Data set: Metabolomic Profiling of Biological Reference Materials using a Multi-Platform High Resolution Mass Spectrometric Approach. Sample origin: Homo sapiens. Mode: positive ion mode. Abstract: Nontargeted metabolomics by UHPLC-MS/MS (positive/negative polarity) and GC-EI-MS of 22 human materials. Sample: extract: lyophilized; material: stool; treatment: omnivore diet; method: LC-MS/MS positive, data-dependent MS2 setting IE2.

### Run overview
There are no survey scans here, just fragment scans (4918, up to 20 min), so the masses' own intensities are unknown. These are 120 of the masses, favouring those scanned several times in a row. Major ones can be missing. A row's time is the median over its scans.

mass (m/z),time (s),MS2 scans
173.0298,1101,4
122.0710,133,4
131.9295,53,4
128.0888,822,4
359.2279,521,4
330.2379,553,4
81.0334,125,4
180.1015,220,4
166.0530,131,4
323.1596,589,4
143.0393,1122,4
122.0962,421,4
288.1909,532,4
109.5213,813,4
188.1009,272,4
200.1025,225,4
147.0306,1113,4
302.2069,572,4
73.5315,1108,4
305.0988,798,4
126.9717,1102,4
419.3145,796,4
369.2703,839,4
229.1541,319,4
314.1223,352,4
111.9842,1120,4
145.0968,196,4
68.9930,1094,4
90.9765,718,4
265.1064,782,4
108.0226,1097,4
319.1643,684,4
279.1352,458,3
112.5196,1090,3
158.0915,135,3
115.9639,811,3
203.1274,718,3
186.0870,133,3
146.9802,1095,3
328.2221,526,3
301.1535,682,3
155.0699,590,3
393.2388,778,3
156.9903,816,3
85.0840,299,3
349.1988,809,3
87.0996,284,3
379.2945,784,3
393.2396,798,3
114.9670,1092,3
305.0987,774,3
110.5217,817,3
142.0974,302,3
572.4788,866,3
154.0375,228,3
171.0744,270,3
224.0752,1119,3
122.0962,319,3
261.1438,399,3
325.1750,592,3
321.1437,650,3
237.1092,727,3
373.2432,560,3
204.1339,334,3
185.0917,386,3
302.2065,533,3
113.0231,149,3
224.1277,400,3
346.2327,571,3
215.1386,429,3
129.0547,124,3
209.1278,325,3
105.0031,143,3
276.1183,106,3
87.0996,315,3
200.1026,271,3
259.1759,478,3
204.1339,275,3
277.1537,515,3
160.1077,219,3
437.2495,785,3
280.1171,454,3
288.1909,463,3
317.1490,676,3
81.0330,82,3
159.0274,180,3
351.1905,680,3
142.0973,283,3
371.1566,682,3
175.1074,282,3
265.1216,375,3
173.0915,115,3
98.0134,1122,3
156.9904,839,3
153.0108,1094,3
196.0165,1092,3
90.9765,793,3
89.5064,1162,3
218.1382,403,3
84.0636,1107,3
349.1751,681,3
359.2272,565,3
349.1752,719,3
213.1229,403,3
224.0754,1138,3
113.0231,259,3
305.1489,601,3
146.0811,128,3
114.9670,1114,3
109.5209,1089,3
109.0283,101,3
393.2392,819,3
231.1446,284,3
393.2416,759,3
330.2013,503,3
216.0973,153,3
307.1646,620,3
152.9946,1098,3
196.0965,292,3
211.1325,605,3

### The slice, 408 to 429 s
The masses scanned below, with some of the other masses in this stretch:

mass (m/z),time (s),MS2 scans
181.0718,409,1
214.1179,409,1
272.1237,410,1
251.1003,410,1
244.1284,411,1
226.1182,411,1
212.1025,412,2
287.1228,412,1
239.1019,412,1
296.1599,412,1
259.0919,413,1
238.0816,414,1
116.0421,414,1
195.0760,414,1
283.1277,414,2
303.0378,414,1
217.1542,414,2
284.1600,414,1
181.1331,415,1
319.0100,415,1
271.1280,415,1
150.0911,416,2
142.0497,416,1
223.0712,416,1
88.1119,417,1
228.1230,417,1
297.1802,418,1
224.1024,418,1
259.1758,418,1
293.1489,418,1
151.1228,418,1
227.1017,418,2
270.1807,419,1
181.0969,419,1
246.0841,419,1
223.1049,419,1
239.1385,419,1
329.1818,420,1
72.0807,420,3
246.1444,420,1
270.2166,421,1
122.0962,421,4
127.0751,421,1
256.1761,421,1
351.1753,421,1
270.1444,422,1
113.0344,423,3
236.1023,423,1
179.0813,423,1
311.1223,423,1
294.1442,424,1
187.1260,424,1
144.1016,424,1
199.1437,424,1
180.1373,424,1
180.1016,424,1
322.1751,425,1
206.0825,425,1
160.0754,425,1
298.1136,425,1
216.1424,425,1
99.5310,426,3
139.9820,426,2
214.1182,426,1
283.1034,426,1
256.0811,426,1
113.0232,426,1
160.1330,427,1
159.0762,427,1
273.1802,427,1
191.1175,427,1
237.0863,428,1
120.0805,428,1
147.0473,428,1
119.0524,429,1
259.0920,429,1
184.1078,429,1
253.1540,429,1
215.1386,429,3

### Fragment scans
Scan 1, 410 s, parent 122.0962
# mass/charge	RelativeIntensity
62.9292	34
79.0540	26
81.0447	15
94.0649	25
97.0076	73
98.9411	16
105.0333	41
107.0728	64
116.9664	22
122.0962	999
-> Ion C8H12N+, likely [M+H]+ of C8H11N; structure open.

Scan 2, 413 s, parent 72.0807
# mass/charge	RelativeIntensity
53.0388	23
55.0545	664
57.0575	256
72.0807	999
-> Ion C4H10N+, likely [M+H]+ of C4H9N; structure open.
Ranked candidates:
0.38 Pyrrolidine, C1CCNC1 as [M+H]+
0.05 1-amino-2-methylpropan-2-ol, CC(C)(O)CN as [M+H-H2O]+
0.57 something else
Assigned peaks:
55.0545: C4H7+ loss of NH3
72.0807: C4H10N+ (precursor)

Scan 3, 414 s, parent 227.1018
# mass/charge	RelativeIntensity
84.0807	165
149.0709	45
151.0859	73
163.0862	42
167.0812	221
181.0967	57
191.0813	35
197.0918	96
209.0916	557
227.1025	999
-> Ion C10H15N2O4+, likely [M+H]+ of C10H14N2O4; structure open.
Ranked candidates for C10H14N2O4 [M+H]+:
0.21 2,5-bis(2-hydroxyethylamino)cyclohexa-2,5-diene-1,4-dione, O=C1C=C(NCCO)C(=O)C=C1NCCO
0.03 O=C(O)CCC1=NCC(CCC(=O)O)=NC1
0.76 something else
Assigned peaks:
84.0807: C5H10N+
149.0709: C8H9N2O+ loss of C2H6O3
151.0859: C8H11N2O+ loss of C2H4O3
163.0862: C9H11N2O+ loss of CH2O2 + H2O
167.0812: C8H11N2O2+ loss of C2H4O2
181.0967: C9H13N2O2+ loss of CH2O2
191.0813: C10H11N2O2+ loss of 2 H2O
197.0918: C9H13N2O3+ loss of CH2O
209.0916: C10H13N2O3+ loss of H2O
227.1025: C10H15N2O4+ (precursor)

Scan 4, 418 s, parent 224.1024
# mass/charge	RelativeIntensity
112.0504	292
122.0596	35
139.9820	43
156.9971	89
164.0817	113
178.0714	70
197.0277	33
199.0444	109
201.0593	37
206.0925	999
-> Ion C10H14N3O3+, likely [M+H]+ of C10H13N3O3; structure open.
Assigned peaks:
112.0504: C4H6N3O+
164.0817: C8H10N3O+ loss of C2H4O2
206.0925: C10H12N3O2+ loss of H2O

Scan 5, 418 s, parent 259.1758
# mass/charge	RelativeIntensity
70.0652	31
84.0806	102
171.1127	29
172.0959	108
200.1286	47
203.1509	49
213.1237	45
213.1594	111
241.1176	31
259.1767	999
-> Ion formula probably C11H23N4O3+. Class: Carboxylic acids and derivatives.
Assigned peaks:
70.0652: C4H8N+
84.0806: C5H10N+
171.1127: C8H15N2O2+ loss of C3H8N2O
172.0959: C8H14NO3+ loss of C3H9N3
200.1286: C10H18NO3+ loss of CH5N3
213.1237: C10H17N2O3+ loss of CH6N2
259.1767: C11H23N4O3+ (precursor)

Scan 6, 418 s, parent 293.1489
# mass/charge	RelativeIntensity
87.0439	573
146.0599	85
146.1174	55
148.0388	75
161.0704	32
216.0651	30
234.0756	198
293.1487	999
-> Ion C15H21N2O4+, likely [M]+ of C15H21N2O4; structure open.
Ranked candidates for C15H21N2O4 [M]+:
0.23 C[N+](C)(C)CCOC(=O)CC1(O)C(=O)Nc2ccccc21 (in silico)
0.77 something else
Assigned peaks:
87.0439: C4H7O2+
146.0599: C9H8NO+
146.1174: C7H16NO2+
148.0388: C8H6NO2+
161.0704: C9H9N2O+
216.0651: C12H10NO3+
234.0756: C12H12NO4+ loss of C3H9N
293.1487: C15H21N2O4+ (precursor)

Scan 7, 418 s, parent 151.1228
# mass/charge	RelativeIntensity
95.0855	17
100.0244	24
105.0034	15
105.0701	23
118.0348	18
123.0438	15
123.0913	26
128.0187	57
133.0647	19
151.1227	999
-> Ion formula C9H15N2+; adduct and structure open. This ion alone may not settle the call.

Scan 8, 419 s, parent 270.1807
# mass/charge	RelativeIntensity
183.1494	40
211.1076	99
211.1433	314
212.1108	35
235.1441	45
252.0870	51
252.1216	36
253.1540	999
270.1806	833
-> Ion formula probably C13H24N3O3+.
Assigned peaks:
183.1494: C10H19N2O+ loss of C3H5NO2
211.1076: C10H15N2O3+ loss of C3H9N
211.1433: C11H19N2O2+ loss of C2H5NO
235.1441: C13H19N2O2+ loss of H2O + NH3
253.1540: C13H21N2O3+ loss of NH3
270.1806: C13H24N3O3+ (precursor)

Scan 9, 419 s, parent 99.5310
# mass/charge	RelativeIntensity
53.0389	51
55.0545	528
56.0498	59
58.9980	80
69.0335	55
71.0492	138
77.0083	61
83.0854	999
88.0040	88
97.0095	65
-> No confident match or formula.

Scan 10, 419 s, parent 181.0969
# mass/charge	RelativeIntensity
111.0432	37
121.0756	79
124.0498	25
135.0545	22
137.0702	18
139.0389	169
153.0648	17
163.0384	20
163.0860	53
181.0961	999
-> Ion formula probably C9H13N2O2+.

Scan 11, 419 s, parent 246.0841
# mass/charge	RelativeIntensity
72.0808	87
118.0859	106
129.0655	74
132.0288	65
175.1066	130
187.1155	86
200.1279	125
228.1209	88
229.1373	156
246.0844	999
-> Appears at about the same time as scan 4, and together they fit one molecule, C10H13N3O3, as [M+H]+ there and [M+Na]+ here. So this ion is probably C10H13N3NaO3+.

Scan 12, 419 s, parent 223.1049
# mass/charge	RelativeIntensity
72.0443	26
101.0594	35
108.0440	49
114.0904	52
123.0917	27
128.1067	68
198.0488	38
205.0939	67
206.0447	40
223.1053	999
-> Ion formula probably C9H16N2NaO3+. This scan alone may not settle the call.
Assigned peaks:
72.0443: C3H6NO+
101.0594: C5H9O2+
108.0440: C6H6NO+
114.0904: C6H12NO+
123.0917: C7H11N2+
128.1067: C7H14NO+ loss of C2H2NNaO2
205.0939: C9H14N2NaO2+ loss of H2O
223.1053: C9H16N2NaO3+ (precursor)

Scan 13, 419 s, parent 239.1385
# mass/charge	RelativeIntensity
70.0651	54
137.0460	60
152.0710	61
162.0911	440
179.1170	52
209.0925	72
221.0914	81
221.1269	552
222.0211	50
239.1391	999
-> Ion formula C12H19N2O3+; adduct and structure open.
Ranked candidates:
0.09 methyl 6-methoxy-1,2,3,4-tetrahydroquinoline-2-carboxylate, COC(=O)C1CCc2cc(OC)ccc2N1 as [M+NH4]+
0.09 CC(=O)NCCCCn1c(C=O)ccc1CO as [M+H]+
0.04 (4-methoxy-5,6,7,8-tetrahydroquinolin-8-yl) acetate, COc1ccnc2c1CCCC2OC(C)=O as [M+NH4]+
0.78 something else
Assigned peaks:
70.0651: C4H8N+
137.0460: C7H7NO2+•
152.0710: C8H10NO2+ loss of C4H9NO
162.0911: C10H12NO+ loss of C2H7NO2
179.1170: C10H15N2O+ loss of C2H4O2
209.0925: C10H13N2O3+ loss of C2H6
239.1391: C12H19N2O3+ (precursor)

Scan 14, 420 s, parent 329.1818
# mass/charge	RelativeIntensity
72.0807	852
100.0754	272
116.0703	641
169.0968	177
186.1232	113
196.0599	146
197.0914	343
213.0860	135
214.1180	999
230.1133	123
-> Tentatively Val-Asn-Pro, CC(C)C(N)C(=O)NC(CC(N)=O)C(=O)N1CCCC1C(=O)O or a related isomer (C14H24N4O5, [M+H]+). Class: Polypeptides.
Assigned peaks:
72.0807: C4H10N+
100.0754: C5H10NO+
116.0703: C5H10NO2+
169.0968: C8H13N2O2+
186.1232: C8H16N3O2+
196.0599: C9H10NO4+
197.0914: C9H13N2O3+
213.0860: C9H13N2O4+
214.1180: C9H16N3O3+
230.1133: C9H16N3O4+ loss of C5H9NO

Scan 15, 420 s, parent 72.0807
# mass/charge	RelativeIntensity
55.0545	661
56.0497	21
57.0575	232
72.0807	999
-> Ion formula C4H10N+; adduct and structure open. Possibly formed in the source.
Assigned peaks:
55.0545: C4H7+ loss of NH3
72.0807: C4H10N+ (precursor)

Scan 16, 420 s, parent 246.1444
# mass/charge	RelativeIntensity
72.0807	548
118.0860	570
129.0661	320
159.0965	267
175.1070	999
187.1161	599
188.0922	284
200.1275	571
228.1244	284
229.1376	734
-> Ion formula probably C10H20N3O4+.
Ranked candidates for C10H19N3O4 [M+H]+:
0.09 Ala-Gly-Val, CC(N)C(=O)NCC(=O)NC(C(=O)O)C(C)C
0.04 CCCC(NC(=O)CNC(=O)C(C)N)C(=O)O (in silico)
0.87 something else
Assigned peaks:
72.0807: C4H10N+
118.0860: C5H12NO2+
129.0661: C5H9N2O2+
175.1070: C7H15N2O3+ loss of C3H5NO
188.0922: C8H14NO4+ loss of C2H6N2

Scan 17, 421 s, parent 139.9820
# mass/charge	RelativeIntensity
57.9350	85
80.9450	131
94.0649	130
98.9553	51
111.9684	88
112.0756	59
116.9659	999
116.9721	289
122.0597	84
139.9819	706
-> Likely inorganic or metal-containing ion.

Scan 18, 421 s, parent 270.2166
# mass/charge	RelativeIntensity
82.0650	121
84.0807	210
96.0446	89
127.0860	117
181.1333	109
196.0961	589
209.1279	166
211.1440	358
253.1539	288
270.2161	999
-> Precursor loses C3H9N to 211.1440. Small ions: 127.0860 C6H11N2O+, 96.0446 C5H6NO+, 84.0807 C5H10N+, 82.0650 C5H8N+. Possible markers: 84.0807 (lysine or pipecolate immonium).

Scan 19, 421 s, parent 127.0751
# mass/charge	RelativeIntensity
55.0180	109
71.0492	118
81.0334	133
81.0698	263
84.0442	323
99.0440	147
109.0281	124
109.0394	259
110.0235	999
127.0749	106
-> Ion C7H11O2+, likely [M+H]+ of C7H10O2; structure open.

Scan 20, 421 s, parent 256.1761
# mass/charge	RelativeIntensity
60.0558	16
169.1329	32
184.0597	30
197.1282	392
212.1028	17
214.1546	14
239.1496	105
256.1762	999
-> Ion C11H22N5O2+, likely [M+H]+ of C11H21N5O2; structure open.
Ranked candidates for C11H21N5O2 [M+H]+:
0.18 CC(C)C1NC(=O)C(CCCNC(=N)N)NC1=O (in silico)
0.82 something else
Assigned peaks:
169.1329: C9H17N2O+ loss of C2H5N3O
197.1282: C10H17N2O2+ loss of CH5N3
239.1496: C11H19N4O2+ loss of NH3
256.1762: C11H22N5O2+ (precursor)

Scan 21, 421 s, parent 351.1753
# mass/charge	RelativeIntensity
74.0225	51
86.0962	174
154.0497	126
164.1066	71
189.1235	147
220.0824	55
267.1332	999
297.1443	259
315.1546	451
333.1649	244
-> Ion C14H27N2O8+, likely [M+H]+ of C14H26N2O8; structure open. Class: Carboxylic acids and derivatives.
Ranked candidates for C14H26N2O8 [M+H]+:
0.09 CC(C)CC(NC(=O)CNCC(=O)C(O)C(O)C(O)CO)C(=O)O (in silico)
0.08 CC(C)CC(NC(=O)CNC(C=O)C(O)C(O)C(O)CO)C(=O)O (in silico)
0.83 something else
Assigned peaks:
86.0962: C5H12N+
154.0497: C7H8NO3+
164.1066: C10H14NO+
189.1235: C8H17N2O3+
267.1332: C13H19N2O4+
297.1443: C14H21N2O5+ loss of 3 H2O
315.1546: C14H23N2O6+ loss of 2 H2O
333.1649: C14H25N2O7+ loss of H2O

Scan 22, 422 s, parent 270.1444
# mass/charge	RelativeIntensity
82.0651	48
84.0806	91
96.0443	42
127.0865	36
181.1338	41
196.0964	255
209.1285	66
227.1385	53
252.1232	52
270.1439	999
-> Ion formula C12H20N3O4+; adduct and structure open.
Assigned peaks:
82.0651: C5H8N+
84.0806: C5H10N+
96.0443: C5H6NO+
127.0865: C6H11N2O+
181.1338: C10H17N2O+ loss of C2H3NO3
196.0964: C10H14NO3+ loss of C2H6N2O
209.1285: C11H17N2O2+ loss of CH3NO2
227.1385: C11H19N2O3+ loss of HNCO
270.1439: C12H20N3O4+ (precursor)

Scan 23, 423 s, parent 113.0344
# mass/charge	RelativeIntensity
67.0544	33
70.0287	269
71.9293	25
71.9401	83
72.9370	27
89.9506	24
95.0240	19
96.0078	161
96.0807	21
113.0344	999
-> [M+H]+ of C4H4N2O2; best candidate, uncertain: Uracil, O=c1cc[nH]c(=O)[nH]1.
Ranked candidates for C4H4N2O2 [M+H]+:
0.63 Uracil, O=c1cc[nH]c(=O)[nH]1
0.37 something else
Assigned peaks:
70.0287: C3H4NO+ loss of HNCO
95.0240: C4H3N2O+ loss of H2O
96.0078: C4H2NO2+ loss of NH3
113.0344: C4H5N2O2+ (precursor)

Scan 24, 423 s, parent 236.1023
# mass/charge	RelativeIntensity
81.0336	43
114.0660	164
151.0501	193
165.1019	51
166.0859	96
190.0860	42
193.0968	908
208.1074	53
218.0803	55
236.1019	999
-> Ion formula probably C11H14N3O3+.
Assigned peaks:
81.0336: C5H5O+
114.0660: C4H8N3O+
151.0501: C7H7N2O2+ loss of C4H7NO
165.1019: C9H13N2O+ loss of C2HNO2
166.0859: C9H12NO2+ loss of C2H2N2O
193.0968: C10H13N2O2+ loss of HNCO
208.1074: C10H14N3O2+ loss of CO
236.1019: C11H14N3O3+ (precursor)

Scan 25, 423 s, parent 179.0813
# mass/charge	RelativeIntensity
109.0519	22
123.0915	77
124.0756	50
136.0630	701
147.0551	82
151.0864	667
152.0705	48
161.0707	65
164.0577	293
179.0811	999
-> Ion formula C9H11N2O2+; adduct and structure open.
Assigned peaks:
123.0915: C7H11N2+ loss of C2O2
124.0756: C7H10NO+ loss of C2HNO
136.0630: C7H8N2O+•
147.0551: C8H7N2O+ loss of CH4O
151.0864: C8H11N2O+ loss of CO
152.0705: C8H10NO2+ loss of HCN
161.0707: C9H9N2O+ loss of H2O
164.0577: C8H8N2O2+•
179.0811: C9H11N2O2+ (precursor)

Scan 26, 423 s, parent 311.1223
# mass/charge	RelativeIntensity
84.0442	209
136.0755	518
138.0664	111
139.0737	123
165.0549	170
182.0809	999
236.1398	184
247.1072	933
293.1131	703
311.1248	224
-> [M+H]+ of C14H18N2O6. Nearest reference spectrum alpha-Glutamyl-Tyrosine, NC(CCC(=O)O)C(O)=NC(Cc1ccc(O)cc1)C(=O)O; the fit is partial, so an isomer is as likely.
Assigned peaks:
84.0442: C4H6NO+
136.0755: C8H10NO+
165.0549: C9H9O3+
182.0809: C9H12NO3+
247.1072: C13H15N2O3+ loss of CH2O2 + H2O
293.1131: C14H17N2O5+ loss of H2O
311.1248: C14H19N2O6+ (precursor)

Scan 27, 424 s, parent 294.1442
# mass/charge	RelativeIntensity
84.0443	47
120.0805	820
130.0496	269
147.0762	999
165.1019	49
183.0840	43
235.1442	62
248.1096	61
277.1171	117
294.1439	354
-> [M+H]+ of C14H19N3O4. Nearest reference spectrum Phe-Gln, NC(=O)CCC(NC(=O)C(N)Cc1ccccc1)C(=O)O; the fit is partial, so an isomer is as likely.
Assigned peaks:
84.0443: C4H6NO+
120.0805: C8H10N+
130.0496: C5H8NO3+
147.0762: C5H11N2O3+
165.1019: C9H13N2O+
277.1171: C14H17N2O4+ loss of NH3
294.1439: C14H20N3O4+ (precursor)

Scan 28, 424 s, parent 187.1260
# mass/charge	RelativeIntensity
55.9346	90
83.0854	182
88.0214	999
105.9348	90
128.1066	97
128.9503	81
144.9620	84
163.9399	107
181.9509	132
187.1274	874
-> [M+H]+ of C9H18N2S; best candidate, uncertain: 3-cyclohexyl-1,1-dimethylthiourea, CN(C)C(=S)NC1CCCCC1. This scan alone may not settle the call.
Ranked candidates for C9H18N2S [M+H]+:
0.53 3-cyclohexyl-1,1-dimethylthiourea, CN(C)C(=S)NC1CCCCC1
0.47 something else
Assigned peaks:
83.0854: C6H11+
88.0214: C3H6NS+ loss of C6H13N
187.1274: C9H19N2S+ (precursor)

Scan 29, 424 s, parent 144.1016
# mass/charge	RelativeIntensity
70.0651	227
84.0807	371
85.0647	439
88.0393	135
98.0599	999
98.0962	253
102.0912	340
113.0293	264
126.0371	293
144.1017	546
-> Ion formula C7H14NO2+; adduct and structure open.
Assigned peaks:
70.0651: C4H8N+ loss of C3H6O2
84.0807: C5H10N+ loss of C2H4O2
85.0647: C5H9O+ loss of C2H5NO
88.0393: C3H6NO2+ loss of C4H8
98.0599: C5H8NO+ loss of C2H6O
98.0962: C6H12N+ loss of CH2O2
102.0912: C5H12NO+ loss of C2H2O
144.1017: C7H14NO2+ (precursor)

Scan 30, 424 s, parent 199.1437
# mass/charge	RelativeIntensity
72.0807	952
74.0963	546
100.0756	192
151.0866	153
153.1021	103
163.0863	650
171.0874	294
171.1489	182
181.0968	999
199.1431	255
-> Ion formula probably C10H19N2O2+.
Assigned peaks:
72.0807: C4H10N+
74.0963: C4H12N+
100.0756: C5H10NO+ loss of C5H9NO
151.0866: C8H11N2O+
153.1021: C8H13N2O+ loss of C2H6O
171.1489: C9H19N2O+ loss of CO
199.1431: C10H19N2O2+ (precursor)

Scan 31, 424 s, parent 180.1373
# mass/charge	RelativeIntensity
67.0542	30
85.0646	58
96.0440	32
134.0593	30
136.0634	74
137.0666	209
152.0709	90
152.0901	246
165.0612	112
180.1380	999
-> Ion formula probably C11H18NO+. Possibly formed in the source.

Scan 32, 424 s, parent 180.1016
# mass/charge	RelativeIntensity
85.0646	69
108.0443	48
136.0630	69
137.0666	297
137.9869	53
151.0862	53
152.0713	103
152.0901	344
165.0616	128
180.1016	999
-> Ion C10H14NO2+, likely [M+H]+ of C10H13NO2; structure open.

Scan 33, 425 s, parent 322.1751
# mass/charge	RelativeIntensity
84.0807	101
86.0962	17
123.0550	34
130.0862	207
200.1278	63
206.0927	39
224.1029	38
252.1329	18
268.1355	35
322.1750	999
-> Tentative formulas, best first: C16H24N3O4+ 0.83. Top candidate: [M+H]+ of C16H23N3O4. If C16H24N3O4+: assigned ions: 252.1329 C12H18N3O3+, 224.1029 C10H14N3O3+, 206.0927 C10H12N3O2+, 200.1278 C10H18NO3+, 130.0862 C6H12NO2+, 123.0550 C6H7N2O+, 86.0962 C5H12N+, 84.0807 C5H10N+.

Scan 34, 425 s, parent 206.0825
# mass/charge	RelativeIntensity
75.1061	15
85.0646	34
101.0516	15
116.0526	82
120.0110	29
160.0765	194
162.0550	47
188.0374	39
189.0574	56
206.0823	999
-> Precursor loses CH2O2 to 160.0765. Small ions: 85.0646 C5H9O+.

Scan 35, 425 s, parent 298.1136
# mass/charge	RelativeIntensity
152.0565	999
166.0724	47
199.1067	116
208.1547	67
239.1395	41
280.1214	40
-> Ion formula C11H16N5O5+; adduct and structure open.
Assigned peaks:
152.0565: C5H6N5O+
166.0724: C6H8N5O+
199.1067: C9H15N2O3+ loss of C2HN3O2

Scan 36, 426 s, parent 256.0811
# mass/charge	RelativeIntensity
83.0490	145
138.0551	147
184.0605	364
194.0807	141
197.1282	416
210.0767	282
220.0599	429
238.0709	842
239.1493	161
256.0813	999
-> Ion formula C11H14NO6+; adduct and structure open.
Ranked candidates for C11H13NO6 [M+H]+:
0.09 2-[di(prop-2-enoyl)amino]pentanedioic acid, C=CC(=O)N(C(=O)C=C)C(CCC(=O)O)C(=O)O
0.03 2-[(2-methylfuran-3-carbonyl)amino]pentanedioic acid, Cc1occc1C(=O)NC(CCC(=O)O)C(=O)O
0.88 something else
Assigned peaks:
83.0490: C5H7O+
138.0551: C7H8NO2+
184.0605: C8H10NO4+ loss of C3H4O2
194.0807: C10H12NO3+ loss of CH2O3
210.0767: C10H12NO4+ loss of CH2O2
220.0599: C11H10NO4+ loss of 2 H2O
238.0709: C11H12NO5+ loss of H2O
256.0813: C11H14NO6+ (precursor)

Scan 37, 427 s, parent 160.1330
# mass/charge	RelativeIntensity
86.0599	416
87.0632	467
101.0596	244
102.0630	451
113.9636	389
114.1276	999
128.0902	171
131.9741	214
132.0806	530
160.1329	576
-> Ion formula C8H18NO2+; adduct and structure open.

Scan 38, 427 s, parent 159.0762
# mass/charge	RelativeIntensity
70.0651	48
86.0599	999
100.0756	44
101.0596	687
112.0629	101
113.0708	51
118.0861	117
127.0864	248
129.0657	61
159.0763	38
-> Ion C6H11N2O3+, likely [M+H]+ of C6H10N2O3; structure open.
Assigned peaks:
70.0651: C4H8N+ loss of C2H3NO3
86.0599: C4H8NO+ loss of C2H3NO2
100.0756: C5H10NO+ loss of CHNO2
101.0596: C5H9O2+ loss of CH2N2O
113.0708: C5H9N2O+ loss of CH2O2
129.0657: C5H9N2O2+ loss of CH2O
159.0763: C6H11N2O3+ (precursor)

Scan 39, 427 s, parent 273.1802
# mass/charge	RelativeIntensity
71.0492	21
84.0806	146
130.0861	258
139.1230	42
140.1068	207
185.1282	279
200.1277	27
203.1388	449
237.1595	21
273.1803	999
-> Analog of C4:0 N-Acyl Lysine (CCCC(=O)NCCCCC(N)C(=O)O); mass difference +56.0262, +C3H4O. That gives C13H24N2O4 ([M+H]+). Treat the relationship as a lead only.
Assigned peaks:
71.0492: C4H7O+
84.0806: C5H10N+
130.0861: C6H12NO2+
140.1068: C8H14NO+
185.1282: C9H17N2O2+ loss of C4H8O2
200.1277: C10H18NO3+ loss of C3H7NO
203.1388: C9H19N2O3+ loss of C4H6O
237.1595: C13H21N2O2+ loss of 2 H2O
273.1803: C13H25N2O4+ (precursor)

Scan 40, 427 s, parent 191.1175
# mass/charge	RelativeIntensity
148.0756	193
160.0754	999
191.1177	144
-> Ion C11H15N2O+, likely [M+H]+ of C11H14N2O; structure open.
Ranked candidates for C11H14N2O [M+H]+:
0.40 alline, CN1CCC2(O)c3ccccc3NC12
0.15 N-Methylserotonin, CNCCc1c[nH]c2ccc(O)cc12
0.07 Norpsilocin, CNCCc1c[nH]c2cccc(O)c12
0.38 something else
Assigned peaks:
148.0756: C9H10NO+ loss of C2H5N
160.0754: C10H10NO+ loss of CH5N
191.1177: C11H15N2O+ (precursor)

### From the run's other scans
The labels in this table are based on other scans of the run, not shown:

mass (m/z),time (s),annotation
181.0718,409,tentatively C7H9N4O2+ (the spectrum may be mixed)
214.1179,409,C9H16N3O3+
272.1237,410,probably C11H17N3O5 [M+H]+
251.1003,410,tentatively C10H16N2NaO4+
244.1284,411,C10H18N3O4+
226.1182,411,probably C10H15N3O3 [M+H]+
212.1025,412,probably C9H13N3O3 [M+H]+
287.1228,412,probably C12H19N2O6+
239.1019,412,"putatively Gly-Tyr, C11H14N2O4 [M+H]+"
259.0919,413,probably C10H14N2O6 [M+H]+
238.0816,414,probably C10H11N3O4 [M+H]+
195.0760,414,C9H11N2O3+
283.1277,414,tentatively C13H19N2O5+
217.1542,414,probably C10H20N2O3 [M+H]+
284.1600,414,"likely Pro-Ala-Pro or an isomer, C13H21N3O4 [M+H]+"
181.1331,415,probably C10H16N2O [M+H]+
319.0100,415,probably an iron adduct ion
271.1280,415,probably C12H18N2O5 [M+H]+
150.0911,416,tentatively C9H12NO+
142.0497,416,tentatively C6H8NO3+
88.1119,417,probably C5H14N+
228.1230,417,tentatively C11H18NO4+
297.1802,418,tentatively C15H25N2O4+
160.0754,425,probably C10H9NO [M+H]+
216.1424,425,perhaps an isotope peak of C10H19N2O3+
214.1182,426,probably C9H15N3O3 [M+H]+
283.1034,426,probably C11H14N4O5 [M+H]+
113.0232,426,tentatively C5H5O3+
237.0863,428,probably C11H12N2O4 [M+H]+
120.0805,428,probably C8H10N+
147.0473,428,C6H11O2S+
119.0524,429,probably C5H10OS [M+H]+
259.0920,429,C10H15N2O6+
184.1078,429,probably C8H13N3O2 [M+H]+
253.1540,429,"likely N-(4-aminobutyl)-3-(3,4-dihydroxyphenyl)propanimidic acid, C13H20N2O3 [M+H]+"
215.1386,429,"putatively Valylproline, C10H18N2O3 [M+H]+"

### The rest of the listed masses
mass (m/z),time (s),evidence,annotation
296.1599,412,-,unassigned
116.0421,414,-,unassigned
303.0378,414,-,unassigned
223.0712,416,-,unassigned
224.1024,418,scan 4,probably C10H13N3O3 [M+H]+
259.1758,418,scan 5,tentatively C11H23N4O3+
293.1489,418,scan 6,probably C15H21N2O4 [M]+
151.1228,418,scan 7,probably C9H15N2+
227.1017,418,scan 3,probably C10H14N2O4 [M+H]+
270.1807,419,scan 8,tentatively C13H24N3O3+
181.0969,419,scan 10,tentatively C9H13N2O2+
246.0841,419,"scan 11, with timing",probably [M+Na]+ of the molecule that gives 224.1024 (C10H13N3O3)
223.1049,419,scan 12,tentatively C9H16N2NaO3+
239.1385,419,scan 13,C12H19N2O3+
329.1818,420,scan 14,"tentatively Val-Asn-Pro or an isomer, C14H24N4O5 [M+H]+"
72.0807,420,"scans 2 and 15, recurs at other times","probably C4H9N [M+H]+ (perhaps background, or a peak's tail)"
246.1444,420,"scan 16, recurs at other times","tentatively C10H20N3O4+ (perhaps background, or a peak's tail)"
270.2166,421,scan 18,unassigned
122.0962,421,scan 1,probably C8H11N [M+H]+
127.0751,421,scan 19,probably C7H10O2 [M+H]+
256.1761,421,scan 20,probably C11H21N5O2 [M+H]+
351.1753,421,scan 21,probably C14H26N2O8 [M+H]+
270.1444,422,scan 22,C12H20N3O4+
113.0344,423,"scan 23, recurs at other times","tentatively Uracil, C4H4N2O2 [M+H]+ (perhaps background, or a peak's tail)"
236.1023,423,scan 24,tentatively C11H14N3O3+
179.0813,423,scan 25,C9H11N2O2+
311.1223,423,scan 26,"tentatively alpha-Glutamyl-Tyrosine or an isomer, C14H18N2O6 [M+H]+"
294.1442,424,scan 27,"tentatively Phe-Gln or an isomer, C14H19N3O4 [M+H]+"
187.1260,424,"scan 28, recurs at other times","tentatively 3-cyclohexyl-1,1-dimethylthiourea, C9H18N2S [M+H]+ (perhaps background, or a peak's tail)"
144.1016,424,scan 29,C7H14NO2+
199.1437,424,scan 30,tentatively C10H19N2O2+
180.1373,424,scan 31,tentatively C11H18NO+
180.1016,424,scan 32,probably C10H13NO2 [M+H]+
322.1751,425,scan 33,unassigned
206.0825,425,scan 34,unassigned
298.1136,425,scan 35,C11H16N5O5+
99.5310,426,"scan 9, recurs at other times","unassigned (perhaps background, or a peak's tail)"
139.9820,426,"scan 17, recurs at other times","probably an inorganic or metal-containing ion (perhaps background, or a peak's tail)"
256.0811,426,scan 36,C11H14NO6+
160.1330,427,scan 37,probably C8H18NO2+
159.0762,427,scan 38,probably C6H10N2O3 [M+H]+
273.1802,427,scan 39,probably C13H24N2O4 [M+H]+
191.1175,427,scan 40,probably C11H14N2O [M+H]+

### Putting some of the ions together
- At 418 s, 2 masses probably come from one molecule, C10H13N3O3: 224.1024 [M+H]+ and 246.0841 [M+Na]+.